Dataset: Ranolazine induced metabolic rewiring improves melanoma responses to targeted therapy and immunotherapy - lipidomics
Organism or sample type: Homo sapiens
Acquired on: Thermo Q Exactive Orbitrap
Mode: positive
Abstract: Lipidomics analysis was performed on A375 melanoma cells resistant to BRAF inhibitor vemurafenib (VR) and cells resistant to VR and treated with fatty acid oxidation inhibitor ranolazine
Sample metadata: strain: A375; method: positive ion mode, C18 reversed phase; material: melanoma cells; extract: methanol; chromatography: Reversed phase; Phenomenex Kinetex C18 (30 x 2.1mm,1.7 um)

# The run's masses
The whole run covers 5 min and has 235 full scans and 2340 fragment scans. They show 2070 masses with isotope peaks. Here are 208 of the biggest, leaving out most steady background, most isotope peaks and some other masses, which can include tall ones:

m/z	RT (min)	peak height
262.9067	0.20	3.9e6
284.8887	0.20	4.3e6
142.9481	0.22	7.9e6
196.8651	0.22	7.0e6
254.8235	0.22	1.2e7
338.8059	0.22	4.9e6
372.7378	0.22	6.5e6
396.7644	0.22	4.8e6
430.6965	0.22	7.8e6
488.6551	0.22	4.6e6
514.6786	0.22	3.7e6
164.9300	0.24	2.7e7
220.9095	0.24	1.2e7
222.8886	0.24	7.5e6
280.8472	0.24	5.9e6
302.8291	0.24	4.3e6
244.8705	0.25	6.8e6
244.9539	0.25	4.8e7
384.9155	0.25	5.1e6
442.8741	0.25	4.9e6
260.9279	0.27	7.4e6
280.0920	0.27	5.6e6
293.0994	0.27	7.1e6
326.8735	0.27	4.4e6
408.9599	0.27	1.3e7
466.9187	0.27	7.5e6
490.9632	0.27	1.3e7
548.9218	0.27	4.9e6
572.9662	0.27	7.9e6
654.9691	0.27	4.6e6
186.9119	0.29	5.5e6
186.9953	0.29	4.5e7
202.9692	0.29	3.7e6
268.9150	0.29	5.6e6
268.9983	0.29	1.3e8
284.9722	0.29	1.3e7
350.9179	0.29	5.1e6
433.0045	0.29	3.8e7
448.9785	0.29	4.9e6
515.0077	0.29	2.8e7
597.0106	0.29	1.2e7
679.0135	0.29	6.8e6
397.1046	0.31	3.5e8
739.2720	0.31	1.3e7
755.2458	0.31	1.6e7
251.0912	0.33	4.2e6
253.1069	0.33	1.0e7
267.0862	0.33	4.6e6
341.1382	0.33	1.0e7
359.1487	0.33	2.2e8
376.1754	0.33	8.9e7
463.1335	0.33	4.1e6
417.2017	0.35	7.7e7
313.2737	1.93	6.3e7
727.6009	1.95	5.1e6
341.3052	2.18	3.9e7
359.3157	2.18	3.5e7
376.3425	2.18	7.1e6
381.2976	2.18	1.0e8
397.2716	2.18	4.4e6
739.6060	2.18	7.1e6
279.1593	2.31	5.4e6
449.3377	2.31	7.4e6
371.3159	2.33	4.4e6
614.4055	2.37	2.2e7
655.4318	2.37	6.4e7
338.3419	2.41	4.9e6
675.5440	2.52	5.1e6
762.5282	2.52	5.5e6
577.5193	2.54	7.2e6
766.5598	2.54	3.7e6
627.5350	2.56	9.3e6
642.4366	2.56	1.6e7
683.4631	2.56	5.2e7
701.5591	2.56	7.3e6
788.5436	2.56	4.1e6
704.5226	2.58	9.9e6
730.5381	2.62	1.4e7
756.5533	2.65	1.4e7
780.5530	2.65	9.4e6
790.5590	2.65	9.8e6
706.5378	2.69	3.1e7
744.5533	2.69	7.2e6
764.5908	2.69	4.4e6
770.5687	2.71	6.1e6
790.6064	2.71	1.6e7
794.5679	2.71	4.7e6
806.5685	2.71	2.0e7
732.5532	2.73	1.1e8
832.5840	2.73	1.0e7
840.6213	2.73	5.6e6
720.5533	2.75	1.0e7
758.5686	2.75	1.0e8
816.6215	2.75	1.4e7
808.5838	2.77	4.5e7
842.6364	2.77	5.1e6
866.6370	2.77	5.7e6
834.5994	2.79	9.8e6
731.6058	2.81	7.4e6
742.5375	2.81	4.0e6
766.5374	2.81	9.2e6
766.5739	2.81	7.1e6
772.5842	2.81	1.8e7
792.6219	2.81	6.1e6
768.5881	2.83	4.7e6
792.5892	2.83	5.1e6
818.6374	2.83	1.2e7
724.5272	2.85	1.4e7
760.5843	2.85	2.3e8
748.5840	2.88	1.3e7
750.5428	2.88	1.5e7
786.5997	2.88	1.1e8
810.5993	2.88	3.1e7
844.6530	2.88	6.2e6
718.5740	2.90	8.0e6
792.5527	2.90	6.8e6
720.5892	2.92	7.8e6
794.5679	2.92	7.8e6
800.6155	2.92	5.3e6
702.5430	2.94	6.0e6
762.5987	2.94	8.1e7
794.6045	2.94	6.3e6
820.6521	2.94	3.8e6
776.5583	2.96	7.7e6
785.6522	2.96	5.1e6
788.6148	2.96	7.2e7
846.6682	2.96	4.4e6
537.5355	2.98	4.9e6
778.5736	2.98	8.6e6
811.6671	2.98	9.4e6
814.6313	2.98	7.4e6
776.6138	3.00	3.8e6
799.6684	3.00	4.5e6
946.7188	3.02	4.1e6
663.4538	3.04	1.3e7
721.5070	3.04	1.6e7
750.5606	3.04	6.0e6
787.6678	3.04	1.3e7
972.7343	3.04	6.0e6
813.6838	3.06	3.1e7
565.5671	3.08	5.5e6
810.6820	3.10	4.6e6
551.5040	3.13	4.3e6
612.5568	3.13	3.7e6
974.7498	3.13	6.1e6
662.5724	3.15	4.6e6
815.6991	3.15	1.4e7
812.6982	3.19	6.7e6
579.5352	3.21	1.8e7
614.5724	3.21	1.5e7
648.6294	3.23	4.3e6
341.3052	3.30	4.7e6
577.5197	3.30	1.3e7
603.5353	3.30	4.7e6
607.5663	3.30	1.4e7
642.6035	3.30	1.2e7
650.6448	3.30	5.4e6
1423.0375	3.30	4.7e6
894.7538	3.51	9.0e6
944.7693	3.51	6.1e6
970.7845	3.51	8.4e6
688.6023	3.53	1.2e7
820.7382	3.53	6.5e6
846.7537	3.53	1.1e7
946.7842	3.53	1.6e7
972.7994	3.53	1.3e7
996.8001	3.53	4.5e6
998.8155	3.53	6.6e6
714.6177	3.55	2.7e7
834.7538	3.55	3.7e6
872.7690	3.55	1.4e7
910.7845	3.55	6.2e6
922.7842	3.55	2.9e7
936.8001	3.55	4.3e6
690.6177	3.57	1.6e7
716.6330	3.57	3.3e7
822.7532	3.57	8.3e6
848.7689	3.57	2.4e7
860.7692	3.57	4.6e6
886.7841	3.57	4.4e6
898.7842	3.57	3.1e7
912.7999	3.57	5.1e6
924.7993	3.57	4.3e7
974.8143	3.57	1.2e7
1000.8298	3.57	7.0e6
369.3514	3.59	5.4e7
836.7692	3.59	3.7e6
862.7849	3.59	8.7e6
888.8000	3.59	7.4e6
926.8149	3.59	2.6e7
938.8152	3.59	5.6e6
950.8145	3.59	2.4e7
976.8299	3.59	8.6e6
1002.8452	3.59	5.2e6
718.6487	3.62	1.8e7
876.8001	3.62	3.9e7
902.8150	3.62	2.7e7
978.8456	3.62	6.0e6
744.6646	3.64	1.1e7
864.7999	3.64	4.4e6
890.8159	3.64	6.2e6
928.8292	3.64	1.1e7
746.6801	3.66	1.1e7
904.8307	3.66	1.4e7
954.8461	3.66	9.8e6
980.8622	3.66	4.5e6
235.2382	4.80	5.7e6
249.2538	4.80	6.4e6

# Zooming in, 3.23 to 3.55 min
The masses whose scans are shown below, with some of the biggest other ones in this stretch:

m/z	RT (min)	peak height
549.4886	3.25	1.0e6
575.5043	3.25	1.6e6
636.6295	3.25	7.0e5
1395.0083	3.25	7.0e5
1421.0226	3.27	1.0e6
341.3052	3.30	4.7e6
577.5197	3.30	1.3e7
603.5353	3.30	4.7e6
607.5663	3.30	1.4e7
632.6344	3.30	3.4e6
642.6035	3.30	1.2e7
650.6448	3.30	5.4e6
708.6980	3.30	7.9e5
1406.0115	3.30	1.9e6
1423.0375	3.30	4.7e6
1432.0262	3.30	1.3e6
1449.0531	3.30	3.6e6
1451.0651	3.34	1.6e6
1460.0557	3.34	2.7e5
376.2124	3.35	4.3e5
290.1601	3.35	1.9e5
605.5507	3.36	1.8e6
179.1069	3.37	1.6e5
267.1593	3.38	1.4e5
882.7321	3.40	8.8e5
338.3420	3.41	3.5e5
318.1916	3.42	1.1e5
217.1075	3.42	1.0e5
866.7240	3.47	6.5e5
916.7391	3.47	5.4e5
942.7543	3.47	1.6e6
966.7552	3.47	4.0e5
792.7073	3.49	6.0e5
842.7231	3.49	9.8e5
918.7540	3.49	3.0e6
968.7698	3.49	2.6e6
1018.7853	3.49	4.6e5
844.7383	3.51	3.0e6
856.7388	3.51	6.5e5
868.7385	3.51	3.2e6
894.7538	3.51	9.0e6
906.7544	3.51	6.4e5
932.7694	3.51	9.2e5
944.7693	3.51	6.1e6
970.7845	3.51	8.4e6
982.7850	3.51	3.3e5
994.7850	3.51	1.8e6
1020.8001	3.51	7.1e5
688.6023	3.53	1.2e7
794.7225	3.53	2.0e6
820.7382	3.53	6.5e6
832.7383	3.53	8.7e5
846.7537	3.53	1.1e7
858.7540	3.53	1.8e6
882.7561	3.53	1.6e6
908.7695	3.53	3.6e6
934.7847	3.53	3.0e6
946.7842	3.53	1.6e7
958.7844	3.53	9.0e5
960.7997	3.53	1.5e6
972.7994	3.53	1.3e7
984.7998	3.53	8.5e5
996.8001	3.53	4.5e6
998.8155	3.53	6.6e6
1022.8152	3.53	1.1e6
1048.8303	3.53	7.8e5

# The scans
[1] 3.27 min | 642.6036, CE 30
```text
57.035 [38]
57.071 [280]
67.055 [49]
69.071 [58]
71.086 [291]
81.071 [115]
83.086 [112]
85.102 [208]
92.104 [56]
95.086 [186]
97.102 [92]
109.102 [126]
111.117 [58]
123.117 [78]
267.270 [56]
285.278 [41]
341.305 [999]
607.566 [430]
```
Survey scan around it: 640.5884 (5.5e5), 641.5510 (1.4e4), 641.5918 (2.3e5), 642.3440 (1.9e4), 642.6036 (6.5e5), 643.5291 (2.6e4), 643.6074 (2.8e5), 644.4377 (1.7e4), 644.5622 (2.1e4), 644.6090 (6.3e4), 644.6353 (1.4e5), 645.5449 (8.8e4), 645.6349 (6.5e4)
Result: DG 18:0_18:0, C39H76O5, [M+NH4]+; diacylglycerol by its class-specific fragments.
Annotated peaks:
  57.071 = C4H9+
  67.055 = C5H7+
  69.071 = C5H9+
  71.086 = C5H11+
  81.071 = C6H9+
  83.086 = C6H11+
  85.102 = C6H13+
  95.086 = C7H11+
  97.102 = C7H13+
  109.102 = C8H13+
  111.117 = C8H15+
  123.117 = C9H15+
  267.270 = C18H35O+
  341.305 = C21H41O3+
  607.566 = C39H75O4+ (H2O + NH3 lost)

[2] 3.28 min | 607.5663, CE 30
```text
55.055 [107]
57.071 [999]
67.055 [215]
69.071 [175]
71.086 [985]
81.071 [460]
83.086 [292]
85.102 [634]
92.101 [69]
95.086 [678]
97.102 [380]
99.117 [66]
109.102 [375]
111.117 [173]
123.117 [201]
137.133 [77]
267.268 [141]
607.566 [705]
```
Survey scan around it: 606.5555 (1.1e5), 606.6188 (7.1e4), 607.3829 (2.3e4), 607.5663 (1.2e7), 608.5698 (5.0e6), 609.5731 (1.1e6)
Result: Comes out with scan 1, and the two masses fit one molecule, C39H76O5, as [M+NH4]+ there and [M+H-H2O]+ here. That would make the ion C39H75O4+.
Annotated peaks:
  55.055 = C4H7+
  57.071 = C4H9+
  67.055 = C5H7+
  69.071 = C5H9+
  71.086 = C5H11+
  81.071 = C6H9+
  83.086 = C6H11+
  85.102 = C6H13+
  95.086 = C7H11+
  97.102 = C7H13+
  99.117 = C7H15+
  109.102 = C8H13+
  111.117 = C8H15+
  123.117 = C9H15+
  137.133 = C10H17+
  607.566 = C39H75O4+ precursor

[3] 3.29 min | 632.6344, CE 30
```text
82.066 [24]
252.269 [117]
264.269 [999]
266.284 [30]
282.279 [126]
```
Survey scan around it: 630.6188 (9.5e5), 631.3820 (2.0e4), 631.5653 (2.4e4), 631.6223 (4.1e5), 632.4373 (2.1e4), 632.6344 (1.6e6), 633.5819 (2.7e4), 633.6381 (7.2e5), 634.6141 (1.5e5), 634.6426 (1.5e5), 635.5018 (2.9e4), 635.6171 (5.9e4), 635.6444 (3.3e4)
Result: Level 3: Cer 18:1;O2/24:0 | C42H83NO3 | [M+H-H2O]+. Double-bond positions are not determined.
Annotated peaks:
  264.269 = C18H34N+
  282.279 = C18H36NO+

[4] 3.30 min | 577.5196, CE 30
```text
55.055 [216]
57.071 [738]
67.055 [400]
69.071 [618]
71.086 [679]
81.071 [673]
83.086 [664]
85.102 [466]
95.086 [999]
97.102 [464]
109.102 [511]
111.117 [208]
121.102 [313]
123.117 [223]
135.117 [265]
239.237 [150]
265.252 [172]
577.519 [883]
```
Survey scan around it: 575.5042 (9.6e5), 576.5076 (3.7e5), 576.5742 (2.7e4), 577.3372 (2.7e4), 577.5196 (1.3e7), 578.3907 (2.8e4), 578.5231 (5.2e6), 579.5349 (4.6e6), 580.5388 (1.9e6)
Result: Ion formula C37H69O4+; adduct and structure open. (p = 1.00). Likely class: Glycerolipids.
Annotated peaks:
  55.055 = C4H7+
  57.071 = C4H9+
  67.055 = C5H7+
  69.071 = C5H9+
  71.086 = C5H11+
  81.071 = C6H9+
  83.086 = C6H11+
  85.102 = C6H13+
  95.086 = C7H11+
  97.102 = C7H13+
  109.102 = C8H13+
  111.117 = C8H15+
  121.102 = C9H13+
  123.117 = C9H15+
  135.117 = C10H15+
  239.237 = C16H31O+
  577.519 = C37H69O4+ precursor

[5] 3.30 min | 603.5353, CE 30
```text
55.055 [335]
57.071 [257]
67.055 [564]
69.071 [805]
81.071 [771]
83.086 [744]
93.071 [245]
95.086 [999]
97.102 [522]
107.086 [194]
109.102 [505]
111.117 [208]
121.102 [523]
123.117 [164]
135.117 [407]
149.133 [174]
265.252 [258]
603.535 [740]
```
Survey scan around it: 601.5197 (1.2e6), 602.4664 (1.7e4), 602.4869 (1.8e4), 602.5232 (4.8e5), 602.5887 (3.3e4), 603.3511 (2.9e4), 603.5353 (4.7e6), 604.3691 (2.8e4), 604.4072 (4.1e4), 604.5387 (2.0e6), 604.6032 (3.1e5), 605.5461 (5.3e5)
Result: Ion formula C39H71O4+; adduct and structure open. (p = 1.00). Likely class: Glycerolipids.
Annotated peaks:
  55.055 = C4H7+
  57.071 = C4H9+
  67.055 = C5H7+
  69.071 = C5H9+
  81.071 = C6H9+
  83.086 = C6H11+
  93.071 = C7H9+
  95.086 = C7H11+
  97.102 = C7H13+
  107.086 = C8H11+
  109.102 = C8H13+
  111.117 = C8H15+
  121.102 = C9H13+
  123.117 = C9H15+
  135.117 = C10H15+
  149.133 = C11H17+
  603.535 = C39H71O4+ precursor

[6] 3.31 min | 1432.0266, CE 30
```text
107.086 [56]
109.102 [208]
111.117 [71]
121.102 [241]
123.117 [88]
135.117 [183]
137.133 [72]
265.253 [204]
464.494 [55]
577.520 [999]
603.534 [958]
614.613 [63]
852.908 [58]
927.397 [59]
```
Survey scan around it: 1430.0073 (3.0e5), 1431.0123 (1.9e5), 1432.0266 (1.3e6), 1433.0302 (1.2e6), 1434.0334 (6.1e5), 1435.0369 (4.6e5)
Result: Ion formula C79H149O17P2+; adduct and structure open. Much of the strong signal is not assigned to this ion.

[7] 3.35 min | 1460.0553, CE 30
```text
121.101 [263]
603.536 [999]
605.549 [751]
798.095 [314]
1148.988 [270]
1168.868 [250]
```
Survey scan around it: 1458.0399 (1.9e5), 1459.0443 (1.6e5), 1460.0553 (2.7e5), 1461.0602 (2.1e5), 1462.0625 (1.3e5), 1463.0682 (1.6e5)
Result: Best ion formula, uncertain: C81H153O17P2+. This ion alone may not settle the call. Much of the strong signal is not assigned to this ion.

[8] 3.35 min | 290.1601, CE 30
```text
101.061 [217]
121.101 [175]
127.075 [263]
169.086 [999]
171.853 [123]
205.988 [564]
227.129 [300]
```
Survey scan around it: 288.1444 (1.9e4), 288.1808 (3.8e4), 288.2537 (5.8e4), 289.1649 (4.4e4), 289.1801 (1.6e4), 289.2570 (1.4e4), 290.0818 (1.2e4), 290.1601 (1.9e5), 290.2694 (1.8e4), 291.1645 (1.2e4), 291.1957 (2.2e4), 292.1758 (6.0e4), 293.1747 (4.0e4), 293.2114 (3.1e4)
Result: Best ion formula, uncertain: C13H24NO6+. The call may need more than this one scan. (p = 0.77).
Annotated peaks:
  101.061 = C5H9O2+
  121.101 = C9H13+
  127.075 = C7H11O2+
  169.086 = C9H13O3+
  227.129 = C12H19O4+ (CH5NO2 lost)

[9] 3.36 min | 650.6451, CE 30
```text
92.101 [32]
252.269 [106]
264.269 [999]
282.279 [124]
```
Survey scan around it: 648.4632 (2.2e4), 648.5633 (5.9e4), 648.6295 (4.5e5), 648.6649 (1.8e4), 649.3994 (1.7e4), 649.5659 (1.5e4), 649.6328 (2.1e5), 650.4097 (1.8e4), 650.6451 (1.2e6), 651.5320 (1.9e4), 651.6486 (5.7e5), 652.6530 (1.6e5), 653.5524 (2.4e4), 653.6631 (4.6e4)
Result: Cer 18:1;O2/24:0, C42H83NO3, [M+H]+; ceramide by its class-specific fragments.
Annotated peaks:
  252.269 = C17H34N+
  264.269 = C18H34N+
  282.279 = C18H36NO+

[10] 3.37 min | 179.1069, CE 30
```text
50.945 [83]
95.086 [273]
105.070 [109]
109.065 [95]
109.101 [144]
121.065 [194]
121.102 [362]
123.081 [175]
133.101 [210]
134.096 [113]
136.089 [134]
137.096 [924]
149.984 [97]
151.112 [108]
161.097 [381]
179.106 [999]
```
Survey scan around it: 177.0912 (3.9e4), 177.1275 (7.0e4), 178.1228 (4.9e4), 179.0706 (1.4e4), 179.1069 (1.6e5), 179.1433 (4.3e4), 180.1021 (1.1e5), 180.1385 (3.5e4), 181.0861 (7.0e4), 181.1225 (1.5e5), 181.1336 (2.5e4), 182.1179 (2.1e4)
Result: Ion formula C11H15O2+; adduct and structure open. (p = 1.00). Likely class: Organooxygen compounds.
Annotated peaks:
  95.086 = C7H11+ (C4H4O2 lost)
  105.070 = C8H9+ (C3H6O2 lost)
  109.065 = C7H9O+ (C4H6O lost)
  109.101 = C8H13+ (C3H2O2 lost)
  121.065 = C8H9O+ (C3H6O lost)
  121.102 = C9H13+ (C2H2O2 lost)
  123.081 = C8H11O+ (C3H4O lost)
  133.101 = C10H13+ (CH2O2 lost)
  136.089 = C9H12O+•
  137.096 = C9H13O+ (C2H2O lost)
  151.112 = C10H15O+ (CO lost)
  161.097 = C11H13O+ (H2O lost)
  179.106 = C11H15O2+ precursor

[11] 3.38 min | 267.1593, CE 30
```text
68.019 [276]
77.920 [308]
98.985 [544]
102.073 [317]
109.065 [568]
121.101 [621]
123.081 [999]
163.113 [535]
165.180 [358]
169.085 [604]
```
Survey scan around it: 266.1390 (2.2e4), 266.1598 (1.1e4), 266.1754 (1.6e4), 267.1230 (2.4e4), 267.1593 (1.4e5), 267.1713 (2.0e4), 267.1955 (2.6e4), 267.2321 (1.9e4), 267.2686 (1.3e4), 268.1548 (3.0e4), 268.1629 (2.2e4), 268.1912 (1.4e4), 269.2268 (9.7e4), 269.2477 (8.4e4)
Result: Ion formula C15H23O4+; adduct and structure open. (p = 0.96).
Annotated peaks:
  109.065 = C7H9O+
  121.101 = C9H13+
  123.081 = C8H11O+
  163.113 = C11H15O+

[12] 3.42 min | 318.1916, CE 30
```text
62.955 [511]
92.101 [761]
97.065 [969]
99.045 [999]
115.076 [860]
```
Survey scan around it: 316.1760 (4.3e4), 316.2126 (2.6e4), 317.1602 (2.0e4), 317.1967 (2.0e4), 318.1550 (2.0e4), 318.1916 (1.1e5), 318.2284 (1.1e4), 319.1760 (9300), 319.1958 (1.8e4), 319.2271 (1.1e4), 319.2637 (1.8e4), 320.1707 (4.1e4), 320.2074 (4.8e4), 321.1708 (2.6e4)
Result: Best ion formula, uncertain: C15H28NO6+. The call may need more than this one scan. (p = 0.74).
Annotated peaks:
  97.065 = C6H9O+
  99.045 = C5H7O2+
  115.076 = C6H11O2+

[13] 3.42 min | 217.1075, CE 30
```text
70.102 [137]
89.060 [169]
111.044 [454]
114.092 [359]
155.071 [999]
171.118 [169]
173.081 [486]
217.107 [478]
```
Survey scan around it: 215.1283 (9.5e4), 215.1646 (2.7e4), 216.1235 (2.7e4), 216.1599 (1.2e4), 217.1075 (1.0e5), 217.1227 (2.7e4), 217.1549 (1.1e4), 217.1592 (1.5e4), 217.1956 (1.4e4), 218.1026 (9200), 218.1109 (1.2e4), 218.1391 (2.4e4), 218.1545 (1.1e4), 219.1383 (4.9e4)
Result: Ion formula C10H17O5+; adduct and structure open. (p = 0.95).
Chance of each structure:
  bis(2-hydroxyethyl) hexanedioate, O=C(CCCCC(=O)OCCO)OCCO as [M+H-H2O]+ 0.14
  Lactone G (AA-DEG), O=C1CCCCC(=O)OCCOCCO1 as [M+H]+ 0.14
  6-[2-(2-hydroxyethoxy)ethoxy]-6-oxohexanoic acid, O=C(O)CCCCC(=O)OCCOCCO as [M+H-H2O]+ 0.10
  none of these 0.62
Annotated peaks:
  89.060 = C4H9O2+
  111.044 = C6H7O2+
  155.071 = C8H11O3+ (C2H6O2 lost)
  173.081 = C8H13O4+ (C2H4O lost)
  217.107 = C10H17O5+ precursor

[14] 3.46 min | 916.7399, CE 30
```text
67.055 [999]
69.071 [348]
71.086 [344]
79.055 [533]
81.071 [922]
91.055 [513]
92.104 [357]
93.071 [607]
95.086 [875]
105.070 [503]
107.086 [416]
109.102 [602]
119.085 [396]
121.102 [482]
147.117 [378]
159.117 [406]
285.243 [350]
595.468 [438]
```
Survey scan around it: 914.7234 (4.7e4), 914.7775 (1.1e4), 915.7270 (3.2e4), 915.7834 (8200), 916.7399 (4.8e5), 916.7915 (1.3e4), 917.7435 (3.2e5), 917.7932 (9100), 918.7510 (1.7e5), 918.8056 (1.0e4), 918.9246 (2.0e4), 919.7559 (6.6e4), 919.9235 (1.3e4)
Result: Ion formula C59H98NO6+; adduct and structure open. (p = 0.98). Likely class: Glycerolipids.
Annotated peaks:
  67.055 = C5H7+
  69.071 = C5H9+
  71.086 = C5H11+
  79.055 = C6H7+
  81.071 = C6H9+
  91.055 = C7H7+
  93.071 = C7H9+
  95.086 = C7H11+
  105.070 = C8H9+
  107.086 = C8H11+
  109.102 = C8H13+
  119.085 = C9H11+
  121.102 = C9H13+
  147.117 = C11H15+
  285.243 = C17H33O3+

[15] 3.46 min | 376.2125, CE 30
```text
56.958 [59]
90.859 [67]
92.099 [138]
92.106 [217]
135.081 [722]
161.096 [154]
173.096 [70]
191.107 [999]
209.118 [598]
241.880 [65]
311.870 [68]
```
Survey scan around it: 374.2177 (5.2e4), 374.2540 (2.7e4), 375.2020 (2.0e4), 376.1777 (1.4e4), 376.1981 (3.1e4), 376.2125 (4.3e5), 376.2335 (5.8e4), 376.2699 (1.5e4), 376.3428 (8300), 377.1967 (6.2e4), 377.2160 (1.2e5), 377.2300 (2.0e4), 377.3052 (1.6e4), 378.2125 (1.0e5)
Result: [M+NH4]+ of Bisphenol A (2,3-dihydroxypropyl) glycidyl ether (C21H26O5); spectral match. CC(C)(c1ccc(OCC(O)CO)cc1)c1ccc(OCC2CO2)cc1.
Annotated peaks:
  135.081 = C9H11O+
  161.096 = C11H13O+
  173.096 = C12H13O+
  191.107 = C12H15O2+ (piece *C(C)(C)c1ccc(OCC2CO2)cc1)
  209.118 = C12H17O3+ (piece *C(C)(C)c1ccc(OCC(O)CO)cc1)

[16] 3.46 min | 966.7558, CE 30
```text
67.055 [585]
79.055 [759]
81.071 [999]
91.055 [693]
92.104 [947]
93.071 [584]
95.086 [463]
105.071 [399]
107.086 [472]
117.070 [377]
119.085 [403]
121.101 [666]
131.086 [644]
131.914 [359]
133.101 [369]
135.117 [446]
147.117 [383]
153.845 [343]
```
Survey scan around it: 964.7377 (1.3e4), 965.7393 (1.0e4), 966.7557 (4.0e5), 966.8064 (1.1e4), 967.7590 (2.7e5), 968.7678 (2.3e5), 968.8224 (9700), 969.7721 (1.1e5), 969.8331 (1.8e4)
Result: Best ion formula, uncertain: C63H100NO6+.
Annotated peaks:
  67.055 = C5H7+
  79.055 = C6H7+
  81.071 = C6H9+
  91.055 = C7H7+
  93.071 = C7H9+
  95.086 = C7H11+
  105.071 = C8H9+
  107.086 = C8H11+
  117.070 = C9H9+
  119.085 = C9H11+
  121.101 = C9H13+
  131.086 = C10H11+
  133.101 = C10H13+
  147.117 = C11H15+

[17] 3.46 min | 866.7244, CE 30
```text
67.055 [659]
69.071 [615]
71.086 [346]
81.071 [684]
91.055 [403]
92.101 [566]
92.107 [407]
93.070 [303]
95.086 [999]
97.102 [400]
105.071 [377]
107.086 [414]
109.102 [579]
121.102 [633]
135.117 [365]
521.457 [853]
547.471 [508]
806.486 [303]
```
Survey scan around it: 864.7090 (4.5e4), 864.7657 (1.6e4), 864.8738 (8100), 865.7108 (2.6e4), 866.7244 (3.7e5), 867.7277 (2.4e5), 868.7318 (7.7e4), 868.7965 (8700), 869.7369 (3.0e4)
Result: Best ion formula, uncertain: C55H96NO6+.
Annotated peaks:
  67.055 = C5H7+
  69.071 = C5H9+
  71.086 = C5H11+
  81.071 = C6H9+
  91.055 = C7H7+
  93.070 = C7H9+
  95.086 = C7H11+
  97.102 = C7H13+
  105.071 = C8H9+
  107.086 = C8H11+
  109.102 = C8H13+
  121.102 = C9H13+
  135.117 = C10H15+
  521.457 = C33H61O4+

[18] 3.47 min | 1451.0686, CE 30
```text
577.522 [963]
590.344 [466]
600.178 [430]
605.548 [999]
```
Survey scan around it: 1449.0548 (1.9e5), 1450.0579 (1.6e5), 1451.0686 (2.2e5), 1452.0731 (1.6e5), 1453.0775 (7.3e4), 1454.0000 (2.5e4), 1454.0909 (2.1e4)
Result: Best ion formula, uncertain: C79H154NO17P2+. Much of the strong signal is not assigned to this ion.

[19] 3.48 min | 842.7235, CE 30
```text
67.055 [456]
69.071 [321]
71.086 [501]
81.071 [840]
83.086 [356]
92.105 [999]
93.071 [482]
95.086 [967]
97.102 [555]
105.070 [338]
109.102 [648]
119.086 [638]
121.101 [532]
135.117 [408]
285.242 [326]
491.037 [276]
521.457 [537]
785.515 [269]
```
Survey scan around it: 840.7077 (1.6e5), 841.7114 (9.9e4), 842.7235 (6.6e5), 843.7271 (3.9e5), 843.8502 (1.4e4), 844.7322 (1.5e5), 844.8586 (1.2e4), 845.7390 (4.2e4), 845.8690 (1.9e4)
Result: Best ion formula, uncertain: C53H96NO6+. (p = 0.77).
Annotated peaks:
  67.055 = C5H7+
  69.071 = C5H9+
  71.086 = C5H11+
  81.071 = C6H9+
  83.086 = C6H11+
  93.071 = C7H9+
  95.086 = C7H11+
  97.102 = C7H13+
  105.070 = C8H9+
  109.102 = C8H13+
  119.086 = C9H11+
  121.101 = C9H13+
  135.117 = C10H15+
  521.457 = C33H61O4+

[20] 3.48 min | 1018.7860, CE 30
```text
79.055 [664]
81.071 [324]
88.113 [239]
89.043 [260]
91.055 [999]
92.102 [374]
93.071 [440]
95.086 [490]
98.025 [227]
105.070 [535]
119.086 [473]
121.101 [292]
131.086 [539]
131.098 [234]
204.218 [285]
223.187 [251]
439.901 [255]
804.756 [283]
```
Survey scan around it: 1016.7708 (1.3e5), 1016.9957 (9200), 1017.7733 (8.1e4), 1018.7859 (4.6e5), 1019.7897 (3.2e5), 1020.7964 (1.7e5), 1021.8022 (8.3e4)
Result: Ion formula C65H105NNaO6+; adduct and structure open. This ion alone may not settle the call. (p = 0.98).
Annotated peaks:
  79.055 = C6H7+
  81.071 = C6H9+
  88.113 = C5H14N+
  91.055 = C7H7+
  93.071 = C7H9+
  95.086 = C7H11+
  105.070 = C8H9+
  119.086 = C9H11+
  121.101 = C9H13+
  131.086 = C10H11+

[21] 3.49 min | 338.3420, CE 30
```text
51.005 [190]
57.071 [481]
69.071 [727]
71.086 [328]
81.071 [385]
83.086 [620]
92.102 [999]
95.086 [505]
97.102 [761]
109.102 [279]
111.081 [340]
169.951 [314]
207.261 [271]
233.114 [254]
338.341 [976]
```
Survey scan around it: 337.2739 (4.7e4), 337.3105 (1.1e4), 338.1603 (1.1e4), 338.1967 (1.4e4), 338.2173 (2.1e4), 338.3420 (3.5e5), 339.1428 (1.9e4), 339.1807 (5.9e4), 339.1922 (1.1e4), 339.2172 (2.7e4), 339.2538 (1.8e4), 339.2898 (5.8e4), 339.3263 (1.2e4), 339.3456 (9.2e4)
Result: Low-mass fragments fit 109.102 C8H13+, 97.102 C7H13+, 95.086 C7H11+, 83.086 C6H11+, 81.071 C6H9+, 71.086 C5H11+, 69.071 C5H9+, 57.071 C4H9+.

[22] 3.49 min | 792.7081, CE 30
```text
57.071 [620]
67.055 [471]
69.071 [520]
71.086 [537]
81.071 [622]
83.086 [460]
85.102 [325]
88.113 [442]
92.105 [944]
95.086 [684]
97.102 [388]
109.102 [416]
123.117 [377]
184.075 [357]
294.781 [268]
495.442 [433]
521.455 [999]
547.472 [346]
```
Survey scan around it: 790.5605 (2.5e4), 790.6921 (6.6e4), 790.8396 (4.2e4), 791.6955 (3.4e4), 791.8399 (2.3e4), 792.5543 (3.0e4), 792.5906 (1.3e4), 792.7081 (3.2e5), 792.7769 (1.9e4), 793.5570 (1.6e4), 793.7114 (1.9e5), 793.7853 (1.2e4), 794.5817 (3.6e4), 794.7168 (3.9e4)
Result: Precursor ion composition C49H94NO6+; no structure assigned.
Annotated peaks:
  57.071 = C4H9+
  67.055 = C5H7+
  69.071 = C5H9+
  71.086 = C5H11+
  81.071 = C6H9+
  83.086 = C6H11+
  85.102 = C6H13+
  88.113 = C5H14N+
  95.086 = C7H11+
  97.102 = C7H13+
  109.102 = C8H13+
  123.117 = C9H15+
  495.442 = C31H59O4+

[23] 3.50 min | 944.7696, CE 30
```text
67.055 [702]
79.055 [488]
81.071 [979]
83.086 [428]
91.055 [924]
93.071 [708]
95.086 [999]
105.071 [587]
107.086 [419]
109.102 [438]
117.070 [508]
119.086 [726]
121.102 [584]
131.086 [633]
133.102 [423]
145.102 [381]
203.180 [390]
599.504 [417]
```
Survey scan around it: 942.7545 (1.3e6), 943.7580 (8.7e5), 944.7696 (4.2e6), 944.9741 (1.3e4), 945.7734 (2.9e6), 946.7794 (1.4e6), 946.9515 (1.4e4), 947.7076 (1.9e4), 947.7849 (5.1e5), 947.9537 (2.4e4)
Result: Likely formula C61H98O6 ([M+NH4]+, ion C61H102NO6+). (p = 0.96).
Annotated peaks:
  67.055 = C5H7+
  79.055 = C6H7+
  81.071 = C6H9+
  83.086 = C6H11+
  91.055 = C7H7+
  93.071 = C7H9+
  95.086 = C7H11+
  105.071 = C8H9+
  107.086 = C8H11+
  109.102 = C8H13+
  117.070 = C9H9+
  119.086 = C9H11+
  121.102 = C9H13+
  131.086 = C10H11+
  133.102 = C10H13+
  145.102 = C11H13+
  203.180 = C15H23+
  599.504 = C39H67O4+

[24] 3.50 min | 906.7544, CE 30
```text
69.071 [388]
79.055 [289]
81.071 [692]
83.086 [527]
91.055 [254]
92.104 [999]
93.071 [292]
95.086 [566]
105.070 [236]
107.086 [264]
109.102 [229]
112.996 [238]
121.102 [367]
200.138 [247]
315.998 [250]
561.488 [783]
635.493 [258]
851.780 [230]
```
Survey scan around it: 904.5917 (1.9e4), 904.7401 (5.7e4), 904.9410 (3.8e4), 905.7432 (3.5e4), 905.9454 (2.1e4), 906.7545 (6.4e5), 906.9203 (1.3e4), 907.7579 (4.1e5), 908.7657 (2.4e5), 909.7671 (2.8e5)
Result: Best ion formula, uncertain: C58H100NO6+. (p = 0.80). Likely class: Glycerolipids.
Annotated peaks:
  69.071 = C5H9+
  79.055 = C6H7+
  81.071 = C6H9+
  83.086 = C6H11+
  91.055 = C7H7+
  93.071 = C7H9+
  95.086 = C7H11+
  105.070 = C8H9+
  107.086 = C8H11+
  109.102 = C8H13+
  121.102 = C9H13+
  561.488 = C36H65O4+
  635.493 = C41H65NO4+•

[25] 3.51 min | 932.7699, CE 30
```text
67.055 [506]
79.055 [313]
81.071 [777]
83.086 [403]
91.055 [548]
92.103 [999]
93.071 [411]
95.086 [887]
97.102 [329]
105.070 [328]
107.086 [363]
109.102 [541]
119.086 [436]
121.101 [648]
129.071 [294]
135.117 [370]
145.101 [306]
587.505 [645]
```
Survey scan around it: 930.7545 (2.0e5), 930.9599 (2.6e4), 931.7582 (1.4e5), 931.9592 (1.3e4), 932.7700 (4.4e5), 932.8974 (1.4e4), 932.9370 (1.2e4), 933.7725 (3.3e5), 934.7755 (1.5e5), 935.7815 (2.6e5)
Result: Best ion formula, uncertain: C60H102NO6+. (p = 0.83). Likely class: Glycerolipids.
Annotated peaks:
  67.055 = C5H7+
  79.055 = C6H7+
  81.071 = C6H9+
  83.086 = C6H11+
  91.055 = C7H7+
  93.071 = C7H9+
  95.086 = C7H11+
  97.102 = C7H13+
  105.070 = C8H9+
  107.086 = C8H11+
  109.102 = C8H13+
  119.086 = C9H11+
  121.101 = C9H13+
  129.071 = C10H9+
  145.101 = C11H13+
  587.505 = C38H67O4+

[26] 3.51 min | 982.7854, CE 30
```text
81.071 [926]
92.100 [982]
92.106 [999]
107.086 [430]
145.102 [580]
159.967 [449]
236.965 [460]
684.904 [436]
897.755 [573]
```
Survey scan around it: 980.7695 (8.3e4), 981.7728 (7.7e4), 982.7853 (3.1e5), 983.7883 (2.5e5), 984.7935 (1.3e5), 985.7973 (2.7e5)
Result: Best ion formula, uncertain: C64H104NO6+. Much of the strong signal is not assigned to this ion.

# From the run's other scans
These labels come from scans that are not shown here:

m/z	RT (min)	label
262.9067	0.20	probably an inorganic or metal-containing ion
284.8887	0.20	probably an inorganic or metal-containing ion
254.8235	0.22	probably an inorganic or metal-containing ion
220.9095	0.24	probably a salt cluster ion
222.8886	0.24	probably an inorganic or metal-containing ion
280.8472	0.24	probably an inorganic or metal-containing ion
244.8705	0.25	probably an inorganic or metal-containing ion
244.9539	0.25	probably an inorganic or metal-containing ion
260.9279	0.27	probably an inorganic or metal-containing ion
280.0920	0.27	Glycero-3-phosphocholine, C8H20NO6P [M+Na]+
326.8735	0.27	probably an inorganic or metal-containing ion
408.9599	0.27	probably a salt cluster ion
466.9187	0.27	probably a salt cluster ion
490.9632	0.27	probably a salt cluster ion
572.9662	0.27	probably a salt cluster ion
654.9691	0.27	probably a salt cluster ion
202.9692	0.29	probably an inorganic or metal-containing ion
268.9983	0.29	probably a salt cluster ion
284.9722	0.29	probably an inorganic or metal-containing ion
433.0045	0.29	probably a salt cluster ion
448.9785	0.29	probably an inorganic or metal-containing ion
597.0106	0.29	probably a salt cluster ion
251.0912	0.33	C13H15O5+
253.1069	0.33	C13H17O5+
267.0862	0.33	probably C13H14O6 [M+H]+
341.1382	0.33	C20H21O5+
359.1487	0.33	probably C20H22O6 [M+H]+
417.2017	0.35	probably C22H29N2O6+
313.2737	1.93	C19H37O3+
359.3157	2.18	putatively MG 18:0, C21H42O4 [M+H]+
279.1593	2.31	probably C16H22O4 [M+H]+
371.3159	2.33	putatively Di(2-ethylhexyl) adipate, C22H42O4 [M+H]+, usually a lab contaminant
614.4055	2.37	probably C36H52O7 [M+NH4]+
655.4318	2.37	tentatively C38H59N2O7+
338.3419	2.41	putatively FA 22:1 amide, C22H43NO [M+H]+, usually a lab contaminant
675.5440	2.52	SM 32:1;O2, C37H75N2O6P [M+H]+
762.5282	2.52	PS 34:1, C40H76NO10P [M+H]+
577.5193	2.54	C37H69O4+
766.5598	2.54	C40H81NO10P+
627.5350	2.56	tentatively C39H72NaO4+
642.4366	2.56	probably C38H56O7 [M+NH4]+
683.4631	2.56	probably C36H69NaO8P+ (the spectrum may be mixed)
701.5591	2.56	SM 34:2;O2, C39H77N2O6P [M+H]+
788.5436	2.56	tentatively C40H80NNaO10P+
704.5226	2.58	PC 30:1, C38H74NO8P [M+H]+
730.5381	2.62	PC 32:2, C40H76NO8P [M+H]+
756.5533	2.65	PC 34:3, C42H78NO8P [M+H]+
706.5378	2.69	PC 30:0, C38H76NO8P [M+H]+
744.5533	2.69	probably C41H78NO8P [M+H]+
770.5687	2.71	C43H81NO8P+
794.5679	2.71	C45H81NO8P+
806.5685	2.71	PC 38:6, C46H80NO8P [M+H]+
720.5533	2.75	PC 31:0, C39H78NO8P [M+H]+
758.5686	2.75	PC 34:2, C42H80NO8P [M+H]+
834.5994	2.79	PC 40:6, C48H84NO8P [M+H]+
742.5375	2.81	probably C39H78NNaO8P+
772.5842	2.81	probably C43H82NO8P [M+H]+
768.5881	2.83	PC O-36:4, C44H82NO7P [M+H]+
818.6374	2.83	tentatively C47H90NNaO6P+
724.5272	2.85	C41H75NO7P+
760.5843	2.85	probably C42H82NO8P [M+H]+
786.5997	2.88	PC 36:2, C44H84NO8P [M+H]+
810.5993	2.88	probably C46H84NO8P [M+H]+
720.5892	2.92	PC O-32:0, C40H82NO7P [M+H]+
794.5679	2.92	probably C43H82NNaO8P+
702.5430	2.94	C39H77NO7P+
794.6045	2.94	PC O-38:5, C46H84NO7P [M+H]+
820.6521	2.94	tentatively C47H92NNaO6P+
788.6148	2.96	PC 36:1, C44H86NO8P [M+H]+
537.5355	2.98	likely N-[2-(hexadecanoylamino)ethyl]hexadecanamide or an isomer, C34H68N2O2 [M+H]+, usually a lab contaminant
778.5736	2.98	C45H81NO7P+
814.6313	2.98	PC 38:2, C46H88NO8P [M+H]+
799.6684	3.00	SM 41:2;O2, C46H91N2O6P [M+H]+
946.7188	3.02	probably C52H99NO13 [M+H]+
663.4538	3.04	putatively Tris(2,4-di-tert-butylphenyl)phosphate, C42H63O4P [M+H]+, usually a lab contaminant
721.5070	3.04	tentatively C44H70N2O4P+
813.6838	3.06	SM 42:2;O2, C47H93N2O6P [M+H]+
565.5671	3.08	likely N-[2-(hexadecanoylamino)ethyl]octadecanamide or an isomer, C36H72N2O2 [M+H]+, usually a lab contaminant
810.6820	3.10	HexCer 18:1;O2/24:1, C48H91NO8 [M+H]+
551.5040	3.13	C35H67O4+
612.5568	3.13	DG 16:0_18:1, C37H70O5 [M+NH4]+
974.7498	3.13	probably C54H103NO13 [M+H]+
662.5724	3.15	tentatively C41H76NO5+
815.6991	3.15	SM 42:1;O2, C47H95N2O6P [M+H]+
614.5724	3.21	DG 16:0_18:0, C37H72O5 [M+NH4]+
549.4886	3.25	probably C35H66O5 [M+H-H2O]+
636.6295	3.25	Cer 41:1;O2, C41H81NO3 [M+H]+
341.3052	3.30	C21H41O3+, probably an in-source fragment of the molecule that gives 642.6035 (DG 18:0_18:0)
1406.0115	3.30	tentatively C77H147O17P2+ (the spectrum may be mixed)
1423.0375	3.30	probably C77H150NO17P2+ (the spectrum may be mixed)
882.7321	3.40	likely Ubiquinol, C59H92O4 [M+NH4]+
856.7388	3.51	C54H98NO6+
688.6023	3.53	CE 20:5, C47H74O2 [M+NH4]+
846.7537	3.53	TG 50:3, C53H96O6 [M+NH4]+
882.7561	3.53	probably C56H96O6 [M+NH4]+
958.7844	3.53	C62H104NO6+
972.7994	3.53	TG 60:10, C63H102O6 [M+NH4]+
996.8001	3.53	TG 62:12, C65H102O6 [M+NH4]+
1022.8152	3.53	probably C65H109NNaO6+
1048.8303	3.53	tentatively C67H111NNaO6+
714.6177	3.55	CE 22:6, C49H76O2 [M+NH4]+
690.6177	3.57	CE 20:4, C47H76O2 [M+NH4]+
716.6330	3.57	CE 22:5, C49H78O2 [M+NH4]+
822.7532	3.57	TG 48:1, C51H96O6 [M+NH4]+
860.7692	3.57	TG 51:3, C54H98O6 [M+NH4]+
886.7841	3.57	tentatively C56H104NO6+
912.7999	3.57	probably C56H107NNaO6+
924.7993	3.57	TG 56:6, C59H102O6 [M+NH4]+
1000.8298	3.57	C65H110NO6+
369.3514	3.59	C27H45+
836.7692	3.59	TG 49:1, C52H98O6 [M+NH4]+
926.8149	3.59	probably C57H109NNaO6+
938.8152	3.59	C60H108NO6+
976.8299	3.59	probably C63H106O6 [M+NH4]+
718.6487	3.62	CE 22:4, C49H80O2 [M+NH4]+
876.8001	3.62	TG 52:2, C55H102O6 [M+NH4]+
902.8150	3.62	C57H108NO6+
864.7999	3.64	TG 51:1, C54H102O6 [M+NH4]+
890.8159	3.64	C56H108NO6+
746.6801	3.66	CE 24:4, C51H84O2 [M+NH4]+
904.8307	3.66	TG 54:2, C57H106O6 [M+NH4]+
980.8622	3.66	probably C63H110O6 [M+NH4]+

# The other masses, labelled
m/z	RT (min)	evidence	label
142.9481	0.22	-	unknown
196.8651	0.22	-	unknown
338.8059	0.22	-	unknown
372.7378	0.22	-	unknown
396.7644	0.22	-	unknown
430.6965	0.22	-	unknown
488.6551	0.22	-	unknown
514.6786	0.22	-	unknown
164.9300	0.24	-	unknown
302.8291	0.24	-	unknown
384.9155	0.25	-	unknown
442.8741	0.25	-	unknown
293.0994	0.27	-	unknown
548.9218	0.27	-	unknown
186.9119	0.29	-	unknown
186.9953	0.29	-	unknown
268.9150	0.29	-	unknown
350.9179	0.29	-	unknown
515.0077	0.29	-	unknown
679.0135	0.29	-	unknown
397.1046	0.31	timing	probably [M+K]+ of the molecule that gives 359.1487 (C20H22O6)
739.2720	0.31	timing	probably [2M+Na]+ of the molecule that gives 359.1487 (C20H22O6)
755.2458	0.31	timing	probably [2M+K]+ of the molecule that gives 359.1487 (C20H22O6)
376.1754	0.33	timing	probably [M+NH4]+ of the molecule that gives 359.1487 (C20H22O6)
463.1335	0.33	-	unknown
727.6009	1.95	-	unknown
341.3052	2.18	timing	probably [M+H-H2O]+ of the molecule that gives 359.3157 (putatively MG 18:0)
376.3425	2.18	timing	probably [M+NH4]+ of the molecule that gives 359.3157 (putatively MG 18:0)
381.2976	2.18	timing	probably [M+Na]+ of the molecule that gives 359.3157 (putatively MG 18:0)
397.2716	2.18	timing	probably [M+K]+ of the molecule that gives 359.3157 (putatively MG 18:0)
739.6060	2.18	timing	probably [2M+Na]+ of the molecule that gives 359.3157 (putatively MG 18:0)
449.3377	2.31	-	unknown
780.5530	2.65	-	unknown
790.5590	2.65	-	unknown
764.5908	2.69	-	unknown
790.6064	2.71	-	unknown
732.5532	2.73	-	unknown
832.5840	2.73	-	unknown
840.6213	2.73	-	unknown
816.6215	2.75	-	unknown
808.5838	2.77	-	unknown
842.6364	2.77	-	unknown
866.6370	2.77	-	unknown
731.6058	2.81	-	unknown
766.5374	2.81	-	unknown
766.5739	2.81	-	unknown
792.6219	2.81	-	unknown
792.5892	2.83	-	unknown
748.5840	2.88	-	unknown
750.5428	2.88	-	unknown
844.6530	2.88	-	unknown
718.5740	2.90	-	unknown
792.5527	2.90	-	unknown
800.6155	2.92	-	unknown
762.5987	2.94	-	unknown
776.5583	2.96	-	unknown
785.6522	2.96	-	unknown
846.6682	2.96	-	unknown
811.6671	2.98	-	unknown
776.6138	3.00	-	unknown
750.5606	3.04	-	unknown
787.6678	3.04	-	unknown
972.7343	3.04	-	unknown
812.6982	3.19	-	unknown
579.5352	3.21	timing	probably [M+H-H2O]+ of the molecule that gives 614.5724 (DG 16:0_18:0)
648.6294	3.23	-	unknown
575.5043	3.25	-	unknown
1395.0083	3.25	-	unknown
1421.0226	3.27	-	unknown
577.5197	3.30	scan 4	C37H69O4+
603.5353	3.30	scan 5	C39H71O4+
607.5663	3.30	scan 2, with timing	probably [M+H-H2O]+ of the molecule that gives 642.6035 (DG 18:0_18:0)
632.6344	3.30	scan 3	Cer 18:1;O2/24:0, C42H83NO3 [M+H-H2O]+
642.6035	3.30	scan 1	DG 18:0_18:0, C39H76O5 [M+NH4]+
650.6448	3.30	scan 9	Cer 18:1;O2/24:0, C42H83NO3 [M+H]+
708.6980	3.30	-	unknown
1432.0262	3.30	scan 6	probably C79H149O17P2+ (the spectrum may be mixed)
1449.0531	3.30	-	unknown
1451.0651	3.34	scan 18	tentatively C79H154NO17P2+ (the spectrum may be mixed)
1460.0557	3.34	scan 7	tentatively C81H153O17P2+ (the spectrum may be mixed)
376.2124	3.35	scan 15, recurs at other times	putatively Bisphenol A (2,3-dihydroxypropyl) glycidyl ether, C21H26O5 [M+NH4]+, usually a lab contaminant (perhaps background, or a peak's tail)
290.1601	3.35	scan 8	tentatively C13H24NO6+
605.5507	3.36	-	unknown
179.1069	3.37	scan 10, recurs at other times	C11H15O2+ (perhaps background, or a peak's tail)
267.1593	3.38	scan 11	C15H23O4+
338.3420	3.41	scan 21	unknown
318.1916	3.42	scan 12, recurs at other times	tentatively C15H28NO6+ (perhaps background, or a peak's tail)
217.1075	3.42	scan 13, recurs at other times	C10H17O5+ (perhaps background, or a peak's tail)
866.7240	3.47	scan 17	tentatively C55H96NO6+
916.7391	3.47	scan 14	C59H98NO6+
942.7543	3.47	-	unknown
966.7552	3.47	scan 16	tentatively C63H100NO6+
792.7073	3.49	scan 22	C49H94NO6+
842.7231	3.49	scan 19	tentatively C53H96NO6+
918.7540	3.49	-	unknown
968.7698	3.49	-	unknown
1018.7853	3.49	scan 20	probably C65H105NNaO6+
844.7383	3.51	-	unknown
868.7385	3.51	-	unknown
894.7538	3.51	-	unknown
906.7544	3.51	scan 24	tentatively C58H100NO6+
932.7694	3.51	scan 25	tentatively C60H102NO6+
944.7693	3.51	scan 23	probably C61H98O6 [M+NH4]+
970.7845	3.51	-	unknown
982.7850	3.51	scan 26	tentatively C64H104NO6+ (the spectrum may be mixed)
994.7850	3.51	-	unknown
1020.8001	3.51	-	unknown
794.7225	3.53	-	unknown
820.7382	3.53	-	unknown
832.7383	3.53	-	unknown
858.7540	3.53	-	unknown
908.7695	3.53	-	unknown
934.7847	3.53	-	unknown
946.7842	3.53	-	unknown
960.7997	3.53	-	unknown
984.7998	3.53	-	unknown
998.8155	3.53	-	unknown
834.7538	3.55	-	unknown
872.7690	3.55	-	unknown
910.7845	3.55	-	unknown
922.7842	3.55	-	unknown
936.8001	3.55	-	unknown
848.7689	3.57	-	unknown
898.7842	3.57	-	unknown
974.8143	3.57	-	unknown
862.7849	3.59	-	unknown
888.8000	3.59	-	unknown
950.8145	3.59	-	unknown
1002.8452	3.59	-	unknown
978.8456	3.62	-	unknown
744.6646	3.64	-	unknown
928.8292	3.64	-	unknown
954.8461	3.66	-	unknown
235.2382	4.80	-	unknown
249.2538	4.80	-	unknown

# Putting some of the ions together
- At 0.33 min, 5 masses probably come from one molecule, C20H22O6: 359.1487 [M+H]+, 376.1754 [M+NH4]+, 397.1046 [M+K]+, 739.2720 [2M+Na]+ and 755.2458 [2M+K]+.
- At 2.18 min, 6 masses probably come from one molecule, putatively MG 18:0 (C21H42O4): 359.3157 [M+H]+, 381.2976 [M+Na]+, 376.3425 [M+NH4]+, 397.2716 [M+K]+, 341.3052 [M+H-H2O]+ and 739.6060 [2M+Na]+.
- At 3.21 min, 2 masses probably come from one molecule, DG 16:0_18:0 (C37H72O5): 614.5724 [M+NH4]+ and 579.5352 [M+H-H2O]+.
- At 3.30 min, 3 masses probably come from one molecule, DG 18:0_18:0 (C39H76O5): 642.6035 [M+NH4]+, 607.5663 [M+H-H2O]+ and 341.3052 fragment.